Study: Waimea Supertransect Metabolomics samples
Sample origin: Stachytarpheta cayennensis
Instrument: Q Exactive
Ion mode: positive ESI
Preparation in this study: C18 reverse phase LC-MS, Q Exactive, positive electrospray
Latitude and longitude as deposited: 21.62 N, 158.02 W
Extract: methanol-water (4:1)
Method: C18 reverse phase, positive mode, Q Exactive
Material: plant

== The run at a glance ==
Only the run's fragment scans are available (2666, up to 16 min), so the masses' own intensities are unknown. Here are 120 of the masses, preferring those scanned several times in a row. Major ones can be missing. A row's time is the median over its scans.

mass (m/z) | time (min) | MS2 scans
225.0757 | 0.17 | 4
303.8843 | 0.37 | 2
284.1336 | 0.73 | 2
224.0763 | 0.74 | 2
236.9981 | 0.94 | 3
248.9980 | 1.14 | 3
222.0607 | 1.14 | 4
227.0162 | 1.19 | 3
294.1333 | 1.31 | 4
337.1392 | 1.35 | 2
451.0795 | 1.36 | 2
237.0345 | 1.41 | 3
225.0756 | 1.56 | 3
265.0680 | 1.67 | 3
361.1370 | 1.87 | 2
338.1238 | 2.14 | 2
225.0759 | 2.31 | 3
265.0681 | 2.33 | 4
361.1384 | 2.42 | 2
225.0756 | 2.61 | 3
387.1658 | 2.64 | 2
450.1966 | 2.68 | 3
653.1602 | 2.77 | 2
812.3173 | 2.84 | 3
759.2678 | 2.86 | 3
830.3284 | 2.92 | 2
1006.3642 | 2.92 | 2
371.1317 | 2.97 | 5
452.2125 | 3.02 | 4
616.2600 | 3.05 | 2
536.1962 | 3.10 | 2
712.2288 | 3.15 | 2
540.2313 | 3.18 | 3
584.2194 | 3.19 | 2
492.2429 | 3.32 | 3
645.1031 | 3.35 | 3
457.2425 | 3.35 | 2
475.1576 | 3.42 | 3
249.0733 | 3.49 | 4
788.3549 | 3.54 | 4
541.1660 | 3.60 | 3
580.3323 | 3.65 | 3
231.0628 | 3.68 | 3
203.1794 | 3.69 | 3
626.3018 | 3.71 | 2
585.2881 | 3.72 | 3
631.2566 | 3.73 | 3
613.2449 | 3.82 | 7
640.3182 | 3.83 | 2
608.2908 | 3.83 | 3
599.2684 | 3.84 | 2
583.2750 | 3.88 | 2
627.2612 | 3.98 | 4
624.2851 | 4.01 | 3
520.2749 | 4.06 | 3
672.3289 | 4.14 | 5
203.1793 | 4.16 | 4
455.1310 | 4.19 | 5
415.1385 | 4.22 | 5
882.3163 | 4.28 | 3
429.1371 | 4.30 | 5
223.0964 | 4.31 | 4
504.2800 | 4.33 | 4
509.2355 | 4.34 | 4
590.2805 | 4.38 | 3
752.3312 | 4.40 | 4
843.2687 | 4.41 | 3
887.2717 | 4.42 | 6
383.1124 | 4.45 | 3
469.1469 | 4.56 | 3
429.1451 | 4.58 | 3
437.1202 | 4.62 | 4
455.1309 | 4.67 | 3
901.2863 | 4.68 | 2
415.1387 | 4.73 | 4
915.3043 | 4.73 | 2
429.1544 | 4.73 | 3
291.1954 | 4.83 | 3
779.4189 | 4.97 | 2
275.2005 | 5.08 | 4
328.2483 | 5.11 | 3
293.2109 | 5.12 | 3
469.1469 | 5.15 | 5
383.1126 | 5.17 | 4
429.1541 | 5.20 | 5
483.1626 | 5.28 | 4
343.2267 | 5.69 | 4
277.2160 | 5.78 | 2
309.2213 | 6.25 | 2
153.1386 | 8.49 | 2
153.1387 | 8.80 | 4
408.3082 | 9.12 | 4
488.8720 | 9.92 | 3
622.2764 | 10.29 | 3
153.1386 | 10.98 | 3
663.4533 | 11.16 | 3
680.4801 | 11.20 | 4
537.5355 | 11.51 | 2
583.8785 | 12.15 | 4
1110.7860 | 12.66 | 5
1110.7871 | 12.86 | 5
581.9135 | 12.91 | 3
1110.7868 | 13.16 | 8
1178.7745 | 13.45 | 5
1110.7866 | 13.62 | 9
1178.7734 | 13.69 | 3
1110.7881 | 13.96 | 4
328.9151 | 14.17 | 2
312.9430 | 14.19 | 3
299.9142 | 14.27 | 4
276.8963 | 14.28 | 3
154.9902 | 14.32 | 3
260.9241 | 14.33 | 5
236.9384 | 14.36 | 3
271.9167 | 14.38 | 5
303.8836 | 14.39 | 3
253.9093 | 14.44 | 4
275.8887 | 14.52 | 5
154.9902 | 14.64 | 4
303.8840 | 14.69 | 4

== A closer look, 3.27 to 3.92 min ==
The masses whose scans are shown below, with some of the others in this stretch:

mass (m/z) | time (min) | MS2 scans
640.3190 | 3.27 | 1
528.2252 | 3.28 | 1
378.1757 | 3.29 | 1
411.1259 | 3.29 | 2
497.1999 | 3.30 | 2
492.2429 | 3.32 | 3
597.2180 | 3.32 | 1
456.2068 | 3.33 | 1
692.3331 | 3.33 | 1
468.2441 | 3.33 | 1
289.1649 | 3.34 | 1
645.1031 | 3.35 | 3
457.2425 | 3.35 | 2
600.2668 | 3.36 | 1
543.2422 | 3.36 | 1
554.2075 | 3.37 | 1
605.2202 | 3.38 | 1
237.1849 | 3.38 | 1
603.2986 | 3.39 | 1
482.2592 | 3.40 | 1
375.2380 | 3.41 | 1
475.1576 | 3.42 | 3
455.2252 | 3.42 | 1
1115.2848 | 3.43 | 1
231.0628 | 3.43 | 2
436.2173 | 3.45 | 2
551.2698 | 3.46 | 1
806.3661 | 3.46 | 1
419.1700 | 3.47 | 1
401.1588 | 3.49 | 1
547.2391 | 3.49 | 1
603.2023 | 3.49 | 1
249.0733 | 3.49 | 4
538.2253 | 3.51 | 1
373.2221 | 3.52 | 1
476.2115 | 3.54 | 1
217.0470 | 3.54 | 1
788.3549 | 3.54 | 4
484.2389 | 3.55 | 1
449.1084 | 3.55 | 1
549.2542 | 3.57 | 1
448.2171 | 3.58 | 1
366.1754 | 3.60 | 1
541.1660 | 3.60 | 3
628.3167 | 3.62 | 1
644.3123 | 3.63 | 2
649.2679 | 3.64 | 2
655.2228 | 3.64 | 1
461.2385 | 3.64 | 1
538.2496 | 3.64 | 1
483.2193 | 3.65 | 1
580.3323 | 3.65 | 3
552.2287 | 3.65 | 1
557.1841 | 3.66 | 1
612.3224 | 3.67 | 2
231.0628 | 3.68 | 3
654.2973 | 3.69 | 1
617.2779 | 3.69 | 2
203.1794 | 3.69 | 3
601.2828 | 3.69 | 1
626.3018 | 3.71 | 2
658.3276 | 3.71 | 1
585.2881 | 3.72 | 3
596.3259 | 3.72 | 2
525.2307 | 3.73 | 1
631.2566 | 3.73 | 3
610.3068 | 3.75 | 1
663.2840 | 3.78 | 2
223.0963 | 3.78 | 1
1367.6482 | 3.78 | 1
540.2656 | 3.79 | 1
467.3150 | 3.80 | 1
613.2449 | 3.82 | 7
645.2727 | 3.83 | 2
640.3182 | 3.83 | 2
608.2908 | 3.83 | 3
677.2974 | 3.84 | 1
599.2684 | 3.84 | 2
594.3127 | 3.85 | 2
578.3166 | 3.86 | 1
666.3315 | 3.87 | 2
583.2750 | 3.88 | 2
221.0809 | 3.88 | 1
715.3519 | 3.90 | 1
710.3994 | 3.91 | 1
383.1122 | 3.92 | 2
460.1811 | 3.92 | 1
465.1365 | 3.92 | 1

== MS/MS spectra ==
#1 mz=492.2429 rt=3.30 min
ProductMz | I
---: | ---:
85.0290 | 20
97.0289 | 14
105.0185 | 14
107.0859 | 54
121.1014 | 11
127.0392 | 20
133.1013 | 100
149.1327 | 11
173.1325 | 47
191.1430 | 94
C22H38NO11+; most likely C22H34O11 as [M+NH4]+. No structure assigned. A better scan would help confirm this. Estimated probability 0.84.
Peak formulas, by exact mass: m/z 191.1430 C13H19O+; m/z 173.1325 C13H17+; m/z 149.1327 C11H17+; m/z 133.1013 C10H13+; m/z 127.0392 C6H7O3+; m/z 121.1014 C9H13+; m/z 107.0859 C8H11+; m/z 105.0185 C3H5O4+; m/z 97.0289 C5H5O2+; m/z 85.0290 C4H5O2+

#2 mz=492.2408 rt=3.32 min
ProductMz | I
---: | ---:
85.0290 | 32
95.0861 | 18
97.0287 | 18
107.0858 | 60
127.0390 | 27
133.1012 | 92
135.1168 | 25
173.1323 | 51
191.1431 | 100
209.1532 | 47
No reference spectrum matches. Candidate ion formulas, none certain: C26H38NO6S+, score 0.51. If C26H38NO6S+: fragment formulas: 209.1532 C13H21O2+, 191.1431 C13H19O+, 173.1323 C13H17+, 135.1168 C10H15+, 133.1012 C10H13+, 127.0390 C6H7O3+, 107.0858 C8H11+, 97.0287 C5H5O2+, 95.0861 C7H11+, 85.0290 C4H5O2+.

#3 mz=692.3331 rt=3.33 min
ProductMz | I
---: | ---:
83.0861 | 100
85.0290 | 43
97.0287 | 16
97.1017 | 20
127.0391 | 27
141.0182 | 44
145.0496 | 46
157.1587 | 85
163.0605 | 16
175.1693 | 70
C28H54NO18+; most likely C28H50O18 as [M+NH4]+. No structure assigned. Estimated probability 0.98.
Peak formulas, by exact mass: m/z 175.1693 C10H23O2+; m/z 163.0605 C6H11O5+; m/z 157.1587 C10H21O+; m/z 145.0496 C6H9O4+; m/z 141.0182 C6H5O4+; m/z 127.0391 C6H7O3+; m/z 97.1017 C7H13+; m/z 97.0287 C5H5O2+; m/z 85.0290 C4H5O2+; m/z 83.0861 C6H11+

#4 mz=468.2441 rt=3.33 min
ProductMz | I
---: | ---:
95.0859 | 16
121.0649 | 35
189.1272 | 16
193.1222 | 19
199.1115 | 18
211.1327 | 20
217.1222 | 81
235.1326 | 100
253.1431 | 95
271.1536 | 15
C20H38NO11+; most likely C20H34O11 as [M+NH4]+. No structure assigned. Estimated probability 0.99.
Peak formulas, by exact mass: m/z 271.1536 C14H23O5+; m/z 253.1431 C14H21O4+; m/z 235.1326 C14H19O3+; m/z 217.1222 C14H17O2+; m/z 211.1327 C12H19O3+; m/z 199.1115 C14H15O+; m/z 193.1222 C12H17O2+; m/z 189.1272 C13H17O+; m/z 121.0649 C8H9O+; m/z 95.0859 C7H11+

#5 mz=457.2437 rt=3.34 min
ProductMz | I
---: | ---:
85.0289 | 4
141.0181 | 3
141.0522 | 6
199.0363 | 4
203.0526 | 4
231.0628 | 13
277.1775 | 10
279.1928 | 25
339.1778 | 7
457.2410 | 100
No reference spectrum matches. No formula scored well. Low-mass fragments fit 85.0289 C4H5O2+.

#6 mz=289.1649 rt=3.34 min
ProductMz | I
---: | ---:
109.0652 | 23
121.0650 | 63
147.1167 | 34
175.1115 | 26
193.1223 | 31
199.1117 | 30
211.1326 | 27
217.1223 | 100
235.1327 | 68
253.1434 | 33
C14H25O6+; most likely C14H24O6 as [M+H]+. No structure assigned. Estimated probability 0.99.
Peak formulas, by exact mass: m/z 253.1434 C14H21O4+ (loss of 2 H2O); m/z 235.1327 C14H19O3+ (loss of 3 H2O); m/z 217.1223 C14H17O2+; m/z 211.1326 C12H19O3+ (loss of C2H6O3); m/z 199.1117 C14H15O+; m/z 193.1223 C12H17O2+; m/z 175.1115 C12H15O+; m/z 147.1167 C11H15+; m/z 121.0650 C8H9O+; m/z 109.0652 C7H9O+
Possible structures for C14H24O6 [M+H]+ (probability): 3,10-dihydroxy-4,9-dimethyldodec-6-enedioic acid, CC(CC=CCC(C)C(O)CC(=O)O)C(O)CC(=O)O (30%); none of these (70%)

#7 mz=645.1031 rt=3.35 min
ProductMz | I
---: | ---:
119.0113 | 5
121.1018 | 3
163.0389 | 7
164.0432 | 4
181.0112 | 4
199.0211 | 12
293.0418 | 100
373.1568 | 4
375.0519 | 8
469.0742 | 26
[M+Na]+ of C27H26O17; a weak lead is O=C(O)C1OC(Oc2cc3oc(-c4ccccc4)cc(=O)c3c(O)c2OC2OC(C(=O)O)C(O)C(O)C2O)C(O)C(O)C1O or something close to it. Estimated probability 0.50.
Peak formulas, by exact mass: m/z 469.0742 C21H18NaO11+; m/z 375.0519 C21H11O7+; m/z 293.0418 C15H10NaO5+; m/z 199.0211 C6H8NaO6+; m/z 163.0389 C9H7O3+; m/z 119.0113 C5H4NaO2+

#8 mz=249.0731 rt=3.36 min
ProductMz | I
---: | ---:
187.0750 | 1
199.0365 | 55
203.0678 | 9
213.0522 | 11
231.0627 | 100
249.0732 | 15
Tentatively Genipin, COC(=O)C1=COC(O)C2C(CO)=CCC12 (C11H14O5, [M+Na]+). Estimated probability 0.58. Likely class: Prenol lipids.
Peak formulas, by exact mass: m/z 249.0732 precursor; m/z 231.0627 C11H12NaO4+ (loss of H2O); m/z 203.0678 C10H12NaO3+ (loss of CH2O2)
Possible structures for C11H14O5 [M+Na]+ (probability): Genipin, COC(=O)C1=COC(O)C2C(CO)=CCC12 (58%); COC(=O)C1=C2CCC(C)=C2C(O)OC1O (7%); none of these (35%)

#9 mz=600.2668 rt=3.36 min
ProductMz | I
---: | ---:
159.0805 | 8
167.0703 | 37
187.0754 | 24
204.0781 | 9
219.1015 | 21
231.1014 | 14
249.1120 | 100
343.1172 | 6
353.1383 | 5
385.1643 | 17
C28H42NO13+; most likely C28H38O13 as [M+NH4]+. No structure assigned. Estimated probability 0.81.
Peak formulas, by exact mass: m/z 249.1120 C14H17O4+; m/z 231.1014 C14H15O3+; m/z 219.1015 C13H15O3+; m/z 187.0754 C12H11O2+; m/z 167.0703 C9H11O3+; m/z 159.0805 C11H11O+

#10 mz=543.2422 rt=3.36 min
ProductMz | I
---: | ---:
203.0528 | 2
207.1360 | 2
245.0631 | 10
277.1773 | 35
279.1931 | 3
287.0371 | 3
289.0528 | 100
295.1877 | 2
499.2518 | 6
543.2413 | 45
C24H40NaO12+; most likely C24H40O12 as [M+Na]+. No structure assigned. Estimated probability 0.94.
Peak formulas, by exact mass: m/z 543.2413 precursor; m/z 499.2518 C23H40NaO10+ (loss of CO2); m/z 289.0528 C9H14NaO9+; m/z 277.1773 C15H26NaO3+; m/z 245.0631 C8H14NaO7+

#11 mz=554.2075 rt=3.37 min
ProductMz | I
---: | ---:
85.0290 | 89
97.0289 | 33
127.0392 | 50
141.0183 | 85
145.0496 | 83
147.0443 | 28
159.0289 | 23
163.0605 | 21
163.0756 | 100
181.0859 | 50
Formula only (level 4): ion C22H36NO15+; adduct uncertain.
Peak formulas, by exact mass: m/z 181.0859 C10H13O3+; m/z 163.0756 C10H11O2+; m/z 163.0605 C6H11O5+; m/z 159.0289 C6H7O5+; m/z 147.0443 C9H7O2+; m/z 145.0496 C6H9O4+; m/z 141.0183 C6H5O4+; m/z 127.0392 C6H7O3+; m/z 97.0289 C5H5O2+; m/z 85.0290 C4H5O2+

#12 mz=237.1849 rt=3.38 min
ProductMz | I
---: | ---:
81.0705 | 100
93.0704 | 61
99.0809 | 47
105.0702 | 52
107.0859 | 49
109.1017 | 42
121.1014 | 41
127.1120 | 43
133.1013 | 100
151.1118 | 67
Ion formula C15H25O2+; adduct and structure open. Estimated probability 1.00.
Peak formulas, by exact mass: m/z 151.1118 C10H15O+ (loss of C5H10O); m/z 133.1013 C10H13+; m/z 127.1120 C8H15O+; m/z 121.1014 C9H13+; m/z 109.1017 C8H13+; m/z 107.0859 C8H11+; m/z 105.0702 C8H9+; m/z 99.0809 C6H11O+; m/z 93.0704 C7H9+; m/z 81.0705 C6H9+

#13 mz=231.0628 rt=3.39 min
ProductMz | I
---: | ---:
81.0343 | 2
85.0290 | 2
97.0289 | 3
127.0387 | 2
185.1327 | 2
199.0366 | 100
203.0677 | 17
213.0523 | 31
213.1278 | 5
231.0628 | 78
Ion formula probably C11H12NaO4+. Estimated probability 0.67.
Peak formulas, by exact mass: m/z 231.0628 precursor; m/z 213.0523 C11H10NaO3+ (loss of H2O); m/z 203.0677 C10H12NaO3+ (loss of CO); m/z 199.0366 C10H8NaO3+ (loss of CH4O)

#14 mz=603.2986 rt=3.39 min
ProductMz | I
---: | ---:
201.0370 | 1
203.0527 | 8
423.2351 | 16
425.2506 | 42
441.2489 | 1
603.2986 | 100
C27H48NaO13+; most likely C27H48O13 as [M+Na]+. No structure assigned. Estimated probability 0.98.
Peak formulas, by exact mass: m/z 603.2986 precursor; m/z 425.2506 C21H38NaO7+; m/z 423.2351 C21H36NaO7+; m/z 203.0527 C6H12NaO6+
Possible structures for C27H48O13 [M+Na]+ (probability): C=CC(C)(CCC=C(C)CCC(OC1OC(CO)C(O)C(O)C1O)C(C)(C)O)OC1OC(CO)C(O)C(O)C1O (in silico) (13%); C=CC(C)(CCC=C(C)CCC(O)C(C)(C)OC1OC(CO)C(O)C(O)C1O)OC1OC(CO)C(O)C(O)C1O (in silico) (5%); none of these (82%)

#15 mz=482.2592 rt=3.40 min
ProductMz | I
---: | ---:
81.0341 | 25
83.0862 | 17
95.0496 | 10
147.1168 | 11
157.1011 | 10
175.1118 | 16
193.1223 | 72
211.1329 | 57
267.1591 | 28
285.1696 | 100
C21H40NO11+; most likely C21H36O11 as [M+NH4]+. No structure assigned. Estimated probability 0.98.
Peak formulas, by exact mass: m/z 285.1696 C15H25O5+; m/z 211.1329 C12H19O3+; m/z 193.1223 C12H17O2+; m/z 175.1118 C12H15O+; m/z 157.1011 C12H13+; m/z 147.1168 C11H15+; m/z 95.0496 C6H7O+; m/z 83.0862 C6H11+; m/z 81.0341 C5H5O+

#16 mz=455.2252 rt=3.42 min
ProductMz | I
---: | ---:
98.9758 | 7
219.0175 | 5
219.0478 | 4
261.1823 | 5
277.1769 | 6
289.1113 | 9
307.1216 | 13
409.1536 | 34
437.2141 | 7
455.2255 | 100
Ion formula probably C21H36NaO9+.

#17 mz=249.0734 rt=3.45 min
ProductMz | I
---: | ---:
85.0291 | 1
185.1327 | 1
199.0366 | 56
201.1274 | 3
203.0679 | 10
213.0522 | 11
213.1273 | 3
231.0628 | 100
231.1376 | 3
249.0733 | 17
Tentatively Genipin, COC(=O)C1=COC(O)C2C(CO)=CCC12 (C11H14O5, [M+Na]+). Estimated probability 0.58. Likely class: Prenol lipids.
Peak formulas, by exact mass: m/z 249.0733 precursor; m/z 231.0628 C11H12NaO4+ (loss of H2O); m/z 203.0679 C10H12NaO3+ (loss of CH2O2)
Possible structures for C11H14O5 [M+Na]+ (probability): Genipin, COC(=O)C1=COC(O)C2C(CO)=CCC12 (58%); COC(=O)C1=C2CCC(C)=C2C(O)OC1O (7%); none of these (35%)

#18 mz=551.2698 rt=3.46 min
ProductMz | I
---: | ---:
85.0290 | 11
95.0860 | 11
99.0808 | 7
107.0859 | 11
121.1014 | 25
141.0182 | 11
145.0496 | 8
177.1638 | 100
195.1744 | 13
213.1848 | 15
Ion formula C25H43O13+; adduct and structure open. Estimated probability 0.99.
Peak formulas, by exact mass: m/z 213.1848 C13H25O2+; m/z 195.1744 C13H23O+; m/z 177.1638 C13H21+; m/z 145.0496 C6H9O4+; m/z 141.0182 C6H5O4+; m/z 121.1014 C9H13+; m/z 107.0859 C8H11+; m/z 99.0808 C6H11O+; m/z 95.0860 C7H11+; m/z 85.0290 C4H5O2+

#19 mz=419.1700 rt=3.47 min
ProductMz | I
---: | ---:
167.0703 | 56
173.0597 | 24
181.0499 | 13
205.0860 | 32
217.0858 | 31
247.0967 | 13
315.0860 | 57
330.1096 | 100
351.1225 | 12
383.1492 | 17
[M+H]+ of C22H26O8; probably syringaresinol, COc1cc(C2OCC3C(c4cc(OC)c(O)c(OC)c4)OCC23)cc(OC)c1O or a near isomer. Estimated probability 0.79.
Peak formulas, by exact mass: m/z 383.1492 C22H23O6+ (loss of 2 H2O); m/z 351.1225 C21H19O5+; m/z 330.1096 C18H18O6+•; m/z 315.0860 C17H15O6+; m/z 247.0967 C14H15O4+; m/z 217.0858 C13H13O3+; m/z 205.0860 C12H13O3+; m/z 181.0499 C9H9O4+; m/z 173.0597 C11H9O2+; m/z 167.0703 C9H11O3+
Possible structures for C22H26O8 [M+H]+ (probability): syringaresinol, COc1cc(C2OCC3C(c4cc(OC)c(O)c(OC)c4)OCC23)cc(OC)c1O (49%); none of these (51%)

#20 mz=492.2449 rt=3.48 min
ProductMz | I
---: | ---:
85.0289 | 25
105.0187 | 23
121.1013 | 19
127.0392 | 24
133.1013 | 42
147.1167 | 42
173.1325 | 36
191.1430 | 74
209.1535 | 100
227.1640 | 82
C22H38NO11+; most likely C22H34O11 as [M+NH4]+. No structure assigned. Estimated probability 0.99.
Peak formulas, by exact mass: m/z 227.1640 C13H23O3+; m/z 209.1535 C13H21O2+; m/z 191.1430 C13H19O+; m/z 173.1325 C13H17+; m/z 147.1167 C11H15+; m/z 133.1013 C10H13+; m/z 127.0392 C6H7O3+; m/z 121.1013 C9H13+; m/z 105.0187 C3H5O4+; m/z 85.0289 C4H5O2+

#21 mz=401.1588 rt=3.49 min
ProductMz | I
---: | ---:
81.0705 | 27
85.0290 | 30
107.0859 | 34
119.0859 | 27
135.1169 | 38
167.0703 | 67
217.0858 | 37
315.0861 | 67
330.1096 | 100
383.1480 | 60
Appears at about the same time as scan 19, and the two masses fit one molecule, C22H26O8, as [M+H]+ there and [M+H-H2O]+ here. So this ion is probably C22H25O7+.
Peak formulas, by exact mass: m/z 330.1096 C18H18O6+•; m/z 315.0861 C17H15O6+ (loss of C5H10O); m/z 217.0858 C13H13O3+; m/z 167.0703 C9H11O3+; m/z 135.1169 C10H15+; m/z 119.0859 C9H11+; m/z 107.0859 C8H11+; m/z 85.0290 C4H5O2+; m/z 81.0705 C6H9+

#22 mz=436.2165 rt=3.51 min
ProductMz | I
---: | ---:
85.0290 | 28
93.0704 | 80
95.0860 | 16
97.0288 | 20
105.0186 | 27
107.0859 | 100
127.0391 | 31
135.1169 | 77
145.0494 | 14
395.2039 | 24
C19H34NO10+; most likely C19H30O10 as [M+NH4]+. No structure assigned. Estimated probability 0.99.
Peak formulas, by exact mass: m/z 145.0494 C6H9O4+; m/z 135.1169 C10H15+; m/z 127.0391 C6H7O3+; m/z 107.0859 C8H11+; m/z 105.0186 C3H5O4+; m/z 97.0288 C5H5O2+; m/z 95.0860 C7H11+; m/z 93.0704 C7H9+; m/z 85.0290 C4H5O2+
Possible structures for C19H30O10 [M+NH4]+ (probability): CC(C)C1=CC(OC2OC(COC(=O)CC(=O)O)C(O)C(O)C2O)C(C)(O)CC1 (11%); CC(C)C1=C(OC2OC(COC(=O)CC(=O)O)C(O)C(O)C2O)CC(C)(O)CC1 (4%); none of these (85%)

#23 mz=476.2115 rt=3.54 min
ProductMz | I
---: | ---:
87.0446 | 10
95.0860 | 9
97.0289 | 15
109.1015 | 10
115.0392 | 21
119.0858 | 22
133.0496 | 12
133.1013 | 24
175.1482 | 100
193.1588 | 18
[M+NH4]+ of C21H30O11; a weak lead is 2-Methoxy-4-allylphenyl 6-O-apio-furanosyl-glucopyranoside, C=CCc1ccc(OC2OC(COC3OCC(O)(CO)C3O)C(O)C(O)C2O)c(OC)c1 or something close to it. Estimated probability 0.54.
Peak formulas, by exact mass: m/z 193.1588 C13H21O+; m/z 175.1482 C13H19+; m/z 133.1013 C10H13+; m/z 133.0496 C5H9O4+; m/z 119.0858 C9H11+; m/z 115.0392 C5H7O3+; m/z 109.1015 C8H13+; m/z 97.0289 C5H5O2+; m/z 95.0860 C7H11+; m/z 87.0446 C4H7O2+

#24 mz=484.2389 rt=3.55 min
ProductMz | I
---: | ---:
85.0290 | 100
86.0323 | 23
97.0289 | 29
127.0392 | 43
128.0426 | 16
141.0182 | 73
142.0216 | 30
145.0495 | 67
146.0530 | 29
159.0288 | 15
C20H38NO12+; most likely C20H34O12 as [M+NH4]+. No structure assigned. Estimated probability 0.95.
Peak formulas, by exact mass: m/z 159.0288 C6H7O5+; m/z 145.0495 C6H9O4+; m/z 141.0182 C6H5O4+; m/z 127.0392 C6H7O3+; m/z 97.0289 C5H5O2+; m/z 85.0290 C4H5O2+

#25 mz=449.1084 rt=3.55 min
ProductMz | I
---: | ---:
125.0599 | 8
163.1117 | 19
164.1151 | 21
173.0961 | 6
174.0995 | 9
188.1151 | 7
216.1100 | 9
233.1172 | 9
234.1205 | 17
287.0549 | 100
Ion formula C21H21O11+; adduct and structure open. Estimated probability 1.00.
Peak formulas, by exact mass: m/z 287.0549 C15H11O6+; m/z 233.1172 C14H17O3+; m/z 173.0961 C12H13O+; m/z 163.1117 C11H15O+; m/z 125.0599 C7H9O2+

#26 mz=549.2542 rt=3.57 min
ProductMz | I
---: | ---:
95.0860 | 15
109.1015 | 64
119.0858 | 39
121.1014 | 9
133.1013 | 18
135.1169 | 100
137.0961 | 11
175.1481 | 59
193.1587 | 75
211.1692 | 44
Ion formula C25H41O13+; adduct and structure open. Estimated probability 1.00. Likely class: Fatty Acyls.
Peak formulas, by exact mass: m/z 211.1692 C13H23O2+; m/z 193.1587 C13H21O+; m/z 175.1481 C13H19+; m/z 137.0961 C9H13O+; m/z 135.1169 C10H15+; m/z 133.1013 C10H13+; m/z 121.1014 C9H13+; m/z 119.0858 C9H11+; m/z 109.1015 C8H13+; m/z 95.0860 C7H11+

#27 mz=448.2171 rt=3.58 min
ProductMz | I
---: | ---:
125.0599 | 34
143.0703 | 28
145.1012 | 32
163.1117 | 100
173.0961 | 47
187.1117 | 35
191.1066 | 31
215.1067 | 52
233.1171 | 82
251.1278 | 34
C20H34NO10+; most likely C20H30O10 as [M+NH4]+. No structure assigned. Estimated probability 0.99.
Peak formulas, by exact mass: m/z 251.1278 C14H19O4+; m/z 233.1171 C14H17O3+; m/z 215.1067 C14H15O2+; m/z 191.1066 C12H15O2+; m/z 187.1117 C13H15O+; m/z 173.0961 C12H13O+; m/z 163.1117 C11H15O+; m/z 145.1012 C11H13+; m/z 143.0703 C7H11O3+; m/z 125.0599 C7H9O2+
Possible structures for C20H30O10 [M+NH4]+ (probability): CC(C=CC(=O)O)=CC=CCC(OC1OC(CO)C(O)C(O)C1O)C(C)CC(=O)O (41%); none of these (59%)

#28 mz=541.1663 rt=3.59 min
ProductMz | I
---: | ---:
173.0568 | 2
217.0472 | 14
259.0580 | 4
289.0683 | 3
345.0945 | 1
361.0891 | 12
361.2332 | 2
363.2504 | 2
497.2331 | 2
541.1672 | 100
C26H30NaO11+; most likely C26H30O11 as [M+Na]+. No structure assigned. Estimated probability 0.93.
Peak formulas, by exact mass: m/z 541.1672 precursor; m/z 361.0891 C16H18NaO8+; m/z 345.0945 C16H18NaO7+; m/z 289.0683 C13H14NaO6+; m/z 259.0580 C12H12NaO5+; m/z 217.0472 C10H10NaO4+; m/z 173.0568 C9H10NaO2+

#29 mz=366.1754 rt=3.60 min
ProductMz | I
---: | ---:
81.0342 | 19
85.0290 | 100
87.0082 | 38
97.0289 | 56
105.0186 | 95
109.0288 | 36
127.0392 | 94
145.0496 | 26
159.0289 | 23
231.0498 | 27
C15H28NO9+; most likely C15H24O9 as [M+NH4]+. No structure assigned. Estimated probability 0.98.
Peak formulas, by exact mass: m/z 159.0289 C6H7O5+; m/z 145.0496 C6H9O4+; m/z 127.0392 C6H7O3+; m/z 109.0288 C6H5O2+; m/z 105.0186 C3H5O4+; m/z 97.0289 C5H5O2+; m/z 87.0082 C3H3O3+; m/z 85.0290 C4H5O2+; m/z 81.0342 C5H5O+
Possible structures for C15H24O9 [M+NH4]+ (probability): CCC=CCCOC1OC(COC(=O)CC(=O)O)C(O)C(O)C1O (43%); none of these (57%)

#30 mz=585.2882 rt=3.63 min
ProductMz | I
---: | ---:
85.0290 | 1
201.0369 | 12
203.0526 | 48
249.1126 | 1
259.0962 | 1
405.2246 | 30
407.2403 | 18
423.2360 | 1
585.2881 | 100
C27H46NaO12+; most likely C27H46O12 as [M+Na]+. No structure assigned. Estimated probability 0.99. Likely class: Prenol lipids.
Peak formulas, by exact mass: m/z 585.2881 precursor; m/z 407.2403 C21H36NaO6+; m/z 405.2246 C21H34NaO6+; m/z 203.0526 C6H12NaO6+; m/z 201.0369 C6H10NaO6+

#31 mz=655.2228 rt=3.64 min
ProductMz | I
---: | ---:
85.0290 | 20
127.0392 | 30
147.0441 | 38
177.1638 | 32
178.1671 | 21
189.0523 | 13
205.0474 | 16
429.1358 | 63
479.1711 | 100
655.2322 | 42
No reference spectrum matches. No formula scored well. Low-mass fragments fit 127.0392 C6H7O3+, 85.0290 C4H5O2+.

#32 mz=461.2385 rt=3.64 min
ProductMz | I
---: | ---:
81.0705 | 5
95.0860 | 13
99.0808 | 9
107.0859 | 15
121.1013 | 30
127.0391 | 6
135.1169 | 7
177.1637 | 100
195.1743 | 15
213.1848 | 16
Ion formula C22H37O10+; adduct and structure open. Estimated probability 1.00.
Peak formulas, by exact mass: m/z 213.1848 C13H25O2+; m/z 195.1743 C13H23O+; m/z 177.1637 C13H21+; m/z 135.1169 C10H15+; m/z 127.0391 C6H7O3+; m/z 121.1013 C9H13+; m/z 107.0859 C8H11+; m/z 99.0808 C6H11O+; m/z 95.0860 C7H11+; m/z 81.0705 C6H9+

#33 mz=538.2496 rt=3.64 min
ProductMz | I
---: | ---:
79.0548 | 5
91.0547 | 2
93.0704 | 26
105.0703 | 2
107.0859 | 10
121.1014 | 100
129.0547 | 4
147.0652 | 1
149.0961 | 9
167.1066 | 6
C23H40NO13+; most likely C23H36O13 as [M+NH4]+. No structure assigned. Estimated probability 0.94.
Peak formulas, by exact mass: m/z 167.1066 C10H15O2+; m/z 149.0961 C10H13O+; m/z 121.1014 C9H13+; m/z 107.0859 C8H11+; m/z 93.0704 C7H9+; m/z 79.0548 C6H7+

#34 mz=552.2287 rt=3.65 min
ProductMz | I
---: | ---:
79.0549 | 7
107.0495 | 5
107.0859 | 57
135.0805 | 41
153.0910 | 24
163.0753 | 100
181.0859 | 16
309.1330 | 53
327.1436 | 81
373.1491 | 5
C23H38NO14+; most likely C23H34O14 as [M+NH4]+. No structure assigned. Estimated probability 0.83.
Peak formulas, by exact mass: m/z 373.1491 C17H25O9+; m/z 327.1436 C16H23O7+; m/z 309.1330 C16H21O6+; m/z 181.0859 C10H13O3+; m/z 163.0753 C10H11O2+; m/z 153.0910 C9H13O2+; m/z 135.0805 C9H11O+; m/z 107.0859 C8H11+; m/z 107.0495 C7H7O+; m/z 79.0549 C6H7+

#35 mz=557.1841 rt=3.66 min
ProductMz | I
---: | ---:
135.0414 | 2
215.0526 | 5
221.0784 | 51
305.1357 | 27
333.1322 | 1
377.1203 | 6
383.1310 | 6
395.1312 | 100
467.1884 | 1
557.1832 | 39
Elutes with scan 34, and the two masses fit one molecule, C23H34O14, as [M+NH4]+ there and [M+Na]+ here. That would make the ion C23H34NaO14+.
Peak formulas, by exact mass: m/z 557.1832 precursor; m/z 395.1312 C17H24NaO9+; m/z 383.1310 C16H24NaO9+; m/z 377.1203 C17H22NaO8+; m/z 305.1357 C15H22NaO5+; m/z 221.0784 C10H14NaO4+; m/z 215.0526 C7H12NaO6+

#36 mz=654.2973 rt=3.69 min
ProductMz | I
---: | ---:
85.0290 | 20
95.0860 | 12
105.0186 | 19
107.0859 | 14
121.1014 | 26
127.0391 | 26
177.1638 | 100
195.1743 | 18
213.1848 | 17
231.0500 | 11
C28H48NO16+; most likely C28H44O16 as [M+NH4]+. No structure assigned. Estimated probability 0.99.
Peak formulas, by exact mass: m/z 231.0500 C9H11O7+; m/z 213.1848 C13H25O2+; m/z 195.1743 C13H23O+; m/z 177.1638 C13H21+; m/z 127.0391 C6H7O3+; m/z 121.1014 C9H13+; m/z 107.0859 C8H11+; m/z 105.0186 C3H5O4+; m/z 95.0860 C7H11+; m/z 85.0290 C4H5O2+

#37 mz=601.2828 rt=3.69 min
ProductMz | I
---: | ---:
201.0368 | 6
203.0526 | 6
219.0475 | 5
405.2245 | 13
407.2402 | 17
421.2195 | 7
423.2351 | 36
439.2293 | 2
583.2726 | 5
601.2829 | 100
C27H46NaO13+; most likely C27H46O13 as [M+Na]+. No structure assigned. Estimated probability 0.98.
Peak formulas, by exact mass: m/z 601.2829 precursor; m/z 583.2726 C27H44NaO12+ (loss of H2O); m/z 423.2351 C21H36NaO7+; m/z 421.2195 C21H34NaO7+; m/z 407.2402 C21H36NaO6+; m/z 405.2245 C21H34NaO6+; m/z 219.0475 C6H12NaO7+; m/z 203.0526 C6H12NaO6+; m/z 201.0368 C6H10NaO6+

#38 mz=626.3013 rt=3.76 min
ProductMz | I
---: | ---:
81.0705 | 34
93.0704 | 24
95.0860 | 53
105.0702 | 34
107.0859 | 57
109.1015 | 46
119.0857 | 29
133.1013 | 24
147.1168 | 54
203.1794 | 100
C27H48NO15+; most likely C27H44O15 as [M+NH4]+. No structure assigned. Estimated probability 0.77.
Peak formulas, by exact mass: m/z 203.1794 C15H23+; m/z 147.1168 C11H15+; m/z 133.1013 C10H13+; m/z 119.0857 C9H11+; m/z 109.1015 C8H13+; m/z 107.0859 C8H11+; m/z 105.0702 C8H9+; m/z 95.0860 C7H11+; m/z 93.0704 C7H9+; m/z 81.0705 C6H9+

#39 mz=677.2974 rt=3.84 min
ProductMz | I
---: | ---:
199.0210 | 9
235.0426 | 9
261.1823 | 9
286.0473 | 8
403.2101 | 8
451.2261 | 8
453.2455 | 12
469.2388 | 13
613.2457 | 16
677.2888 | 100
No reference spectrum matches. No formula scored well.

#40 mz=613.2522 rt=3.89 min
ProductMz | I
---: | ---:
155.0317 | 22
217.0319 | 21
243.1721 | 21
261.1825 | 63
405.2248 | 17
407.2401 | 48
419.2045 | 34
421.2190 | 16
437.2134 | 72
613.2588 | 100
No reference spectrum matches. No formula scored well.

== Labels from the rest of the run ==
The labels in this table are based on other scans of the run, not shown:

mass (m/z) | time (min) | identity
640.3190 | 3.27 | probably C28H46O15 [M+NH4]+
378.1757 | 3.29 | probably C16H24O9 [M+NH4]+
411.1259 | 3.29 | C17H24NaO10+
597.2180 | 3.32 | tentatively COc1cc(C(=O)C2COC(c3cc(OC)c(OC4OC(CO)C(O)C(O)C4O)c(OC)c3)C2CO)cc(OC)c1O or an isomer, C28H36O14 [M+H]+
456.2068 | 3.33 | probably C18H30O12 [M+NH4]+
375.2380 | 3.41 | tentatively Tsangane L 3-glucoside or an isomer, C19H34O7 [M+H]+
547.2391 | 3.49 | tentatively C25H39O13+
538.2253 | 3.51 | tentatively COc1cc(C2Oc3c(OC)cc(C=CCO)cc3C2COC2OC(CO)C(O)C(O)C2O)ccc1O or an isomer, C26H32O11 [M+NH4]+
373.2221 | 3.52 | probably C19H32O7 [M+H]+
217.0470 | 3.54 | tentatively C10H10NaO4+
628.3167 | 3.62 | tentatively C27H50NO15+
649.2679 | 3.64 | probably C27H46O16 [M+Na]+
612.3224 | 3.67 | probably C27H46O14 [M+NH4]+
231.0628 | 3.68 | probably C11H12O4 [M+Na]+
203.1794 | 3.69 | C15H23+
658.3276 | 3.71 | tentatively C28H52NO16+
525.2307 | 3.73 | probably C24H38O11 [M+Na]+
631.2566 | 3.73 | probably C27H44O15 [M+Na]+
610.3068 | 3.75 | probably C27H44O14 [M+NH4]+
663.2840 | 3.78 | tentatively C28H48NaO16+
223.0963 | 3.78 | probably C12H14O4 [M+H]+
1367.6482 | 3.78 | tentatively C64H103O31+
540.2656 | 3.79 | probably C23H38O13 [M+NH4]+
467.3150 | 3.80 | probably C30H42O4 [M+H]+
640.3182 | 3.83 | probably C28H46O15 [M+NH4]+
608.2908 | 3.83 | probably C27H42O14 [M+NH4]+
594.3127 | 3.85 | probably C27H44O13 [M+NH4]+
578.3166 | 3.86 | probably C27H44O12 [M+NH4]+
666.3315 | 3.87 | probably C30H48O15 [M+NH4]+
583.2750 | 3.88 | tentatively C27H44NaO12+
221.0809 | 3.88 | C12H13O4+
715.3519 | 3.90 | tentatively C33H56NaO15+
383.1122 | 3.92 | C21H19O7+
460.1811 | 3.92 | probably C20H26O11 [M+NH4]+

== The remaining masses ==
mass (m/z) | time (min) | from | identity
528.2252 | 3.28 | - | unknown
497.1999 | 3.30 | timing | probably [M+Na]+ of the molecule that gives 492.2429 (C22H34O11)
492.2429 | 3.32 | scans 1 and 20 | probably C22H34O11 [M+NH4]+
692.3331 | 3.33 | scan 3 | probably C28H50O18 [M+NH4]+
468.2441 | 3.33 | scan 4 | probably C20H34O11 [M+NH4]+
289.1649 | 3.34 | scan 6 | probably C14H24O6 [M+H]+
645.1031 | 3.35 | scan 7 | tentatively O=C(O)C1OC(Oc2cc3oc(-c4ccccc4)cc(=O)c3c(O)c2OC2OC(C(=O)O)C(O)C(O)C2O)C(O)C(O)C1O or an isomer, C27H26O17 [M+Na]+
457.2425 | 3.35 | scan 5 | unknown
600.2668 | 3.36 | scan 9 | probably C28H38O13 [M+NH4]+
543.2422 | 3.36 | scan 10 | probably C24H40O12 [M+Na]+
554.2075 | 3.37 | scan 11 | C22H36NO15+
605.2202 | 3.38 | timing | probably [M+Na]+ of the molecule that gives 600.2668 (C28H38O13)
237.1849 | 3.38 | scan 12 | C15H25O2+
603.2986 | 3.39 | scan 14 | probably C27H48O13 [M+Na]+
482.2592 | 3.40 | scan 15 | probably C21H36O11 [M+NH4]+
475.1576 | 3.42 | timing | probably [2M+Na]+ of the molecule that gives 249.0733 (tentatively Genipin)
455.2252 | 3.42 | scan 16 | tentatively C21H36NaO9+
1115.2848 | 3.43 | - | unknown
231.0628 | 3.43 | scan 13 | tentatively C11H12NaO4+
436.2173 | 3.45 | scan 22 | probably C19H30O10 [M+NH4]+
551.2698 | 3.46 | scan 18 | C25H43O13+
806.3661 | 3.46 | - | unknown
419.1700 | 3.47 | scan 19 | likely syringaresinol or an isomer, C22H26O8 [M+H]+
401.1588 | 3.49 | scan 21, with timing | probably [M+H-H2O]+ of the molecule that gives 419.1700 (likely syringaresinol or an isomer)
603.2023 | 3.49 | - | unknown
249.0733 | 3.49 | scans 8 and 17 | tentatively Genipin, C11H14O5 [M+Na]+
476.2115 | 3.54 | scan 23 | tentatively 2-Methoxy-4-allylphenyl 6-O-apio-furanosyl-glucopyranoside or an isomer, C21H30O11 [M+NH4]+
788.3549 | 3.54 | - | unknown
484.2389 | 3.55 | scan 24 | probably C20H34O12 [M+NH4]+
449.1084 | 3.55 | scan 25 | C21H21O11+
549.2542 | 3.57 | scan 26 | C25H41O13+
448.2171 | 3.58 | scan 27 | probably C20H30O10 [M+NH4]+
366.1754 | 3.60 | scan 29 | probably C15H24O9 [M+NH4]+
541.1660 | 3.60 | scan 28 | probably C26H30O11 [M+Na]+
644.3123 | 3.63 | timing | probably [M+NH4]+ of the molecule that gives 649.2679 (C27H46O16)
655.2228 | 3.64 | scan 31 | unknown
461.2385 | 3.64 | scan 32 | C22H37O10+
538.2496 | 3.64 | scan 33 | probably C23H36O13 [M+NH4]+
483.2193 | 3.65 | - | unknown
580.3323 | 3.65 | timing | probably [M+NH4]+ of the molecule that gives 585.2881 (C27H46O12)
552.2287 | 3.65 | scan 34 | probably C23H34O14 [M+NH4]+
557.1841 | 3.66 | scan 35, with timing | probably [M+Na]+ of the molecule that gives 552.2287 (C23H34O14)
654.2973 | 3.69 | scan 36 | probably C28H44O16 [M+NH4]+
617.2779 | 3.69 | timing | probably [M+Na]+ of the molecule that gives 612.3224 (C27H46O14)
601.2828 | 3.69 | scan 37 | probably C27H46O13 [M+Na]+
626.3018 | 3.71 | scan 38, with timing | probably [M+NH4]+ of the molecule that gives 631.2566 (C27H44O15)
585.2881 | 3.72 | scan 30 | probably C27H46O12 [M+Na]+
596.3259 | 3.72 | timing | probably [M+NH4]+ of the molecule that gives 601.2828 (C27H46O13)
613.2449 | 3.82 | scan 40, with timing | probably [M+Na]+ of the molecule that gives 608.2908 (C27H42O14)
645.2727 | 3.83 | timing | probably [M+Na]+ of the molecule that gives 640.3182 (C28H46O15)
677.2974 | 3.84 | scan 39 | unknown
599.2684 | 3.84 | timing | probably [M+Na]+ of the molecule that gives 594.3127 (C27H44O13)
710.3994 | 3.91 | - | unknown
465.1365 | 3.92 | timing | probably [M+Na]+ of the molecule that gives 460.1811 (C20H26O11)

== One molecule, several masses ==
- At 3.32 min, 2 masses probably come from one molecule, C22H34O11: 492.2429 [M+NH4]+ and 497.1999 [M+Na]+.
- At 3.36 min, 2 masses probably come from one molecule, C28H38O13: 600.2668 [M+NH4]+ and 605.2202 [M+Na]+.
- At 3.47 min, 2 masses probably come from one molecule, likely syringaresinol or an isomer (C22H26O8): 419.1700 [M+H]+ and 401.1588 [M+H-H2O]+.
- At 3.49 min, 2 masses probably come from one molecule, tentatively Genipin (C11H14O5): 249.0733 [M+Na]+ and 475.1576 [2M+Na]+.
- At 3.64 min, 2 masses probably come from one molecule, C27H46O16: 649.2679 [M+Na]+ and 644.3123 [M+NH4]+.
- At 3.65 min, 2 masses probably come from one molecule, C23H34O14: 552.2287 [M+NH4]+ and 557.1841 [M+Na]+.
- At 3.67 min, 2 masses probably come from one molecule, C27H46O14: 612.3224 [M+NH4]+ and 617.2779 [M+Na]+.
- At 3.69 min, 2 masses probably come from one molecule, C27H46O13: 601.2828 [M+Na]+ and 596.3259 [M+NH4]+.
- At 3.72 min, 2 masses probably come from one molecule, C27H46O12: 585.2881 [M+Na]+ and 580.3323 [M+NH4]+.
- At 3.73 min, 2 masses probably come from one molecule, C27H44O15: 631.2566 [M+Na]+ and 626.3018 [M+NH4]+.
- At 3.83 min, 2 masses probably come from one molecule, C28H46O15: 640.3182 [M+NH4]+ and 645.2727 [M+Na]+.
- At 3.83 min, 2 masses probably come from one molecule, C27H42O14: 608.2908 [M+NH4]+ and 613.2449 [M+Na]+.
- At 3.85 min, 2 masses probably come from one molecule, C27H44O13: 594.3127 [M+NH4]+ and 599.2684 [M+Na]+.
- At 3.92 min, 2 masses probably come from one molecule, C20H26O11: 460.1811 [M+NH4]+ and 465.1365 [M+Na]+.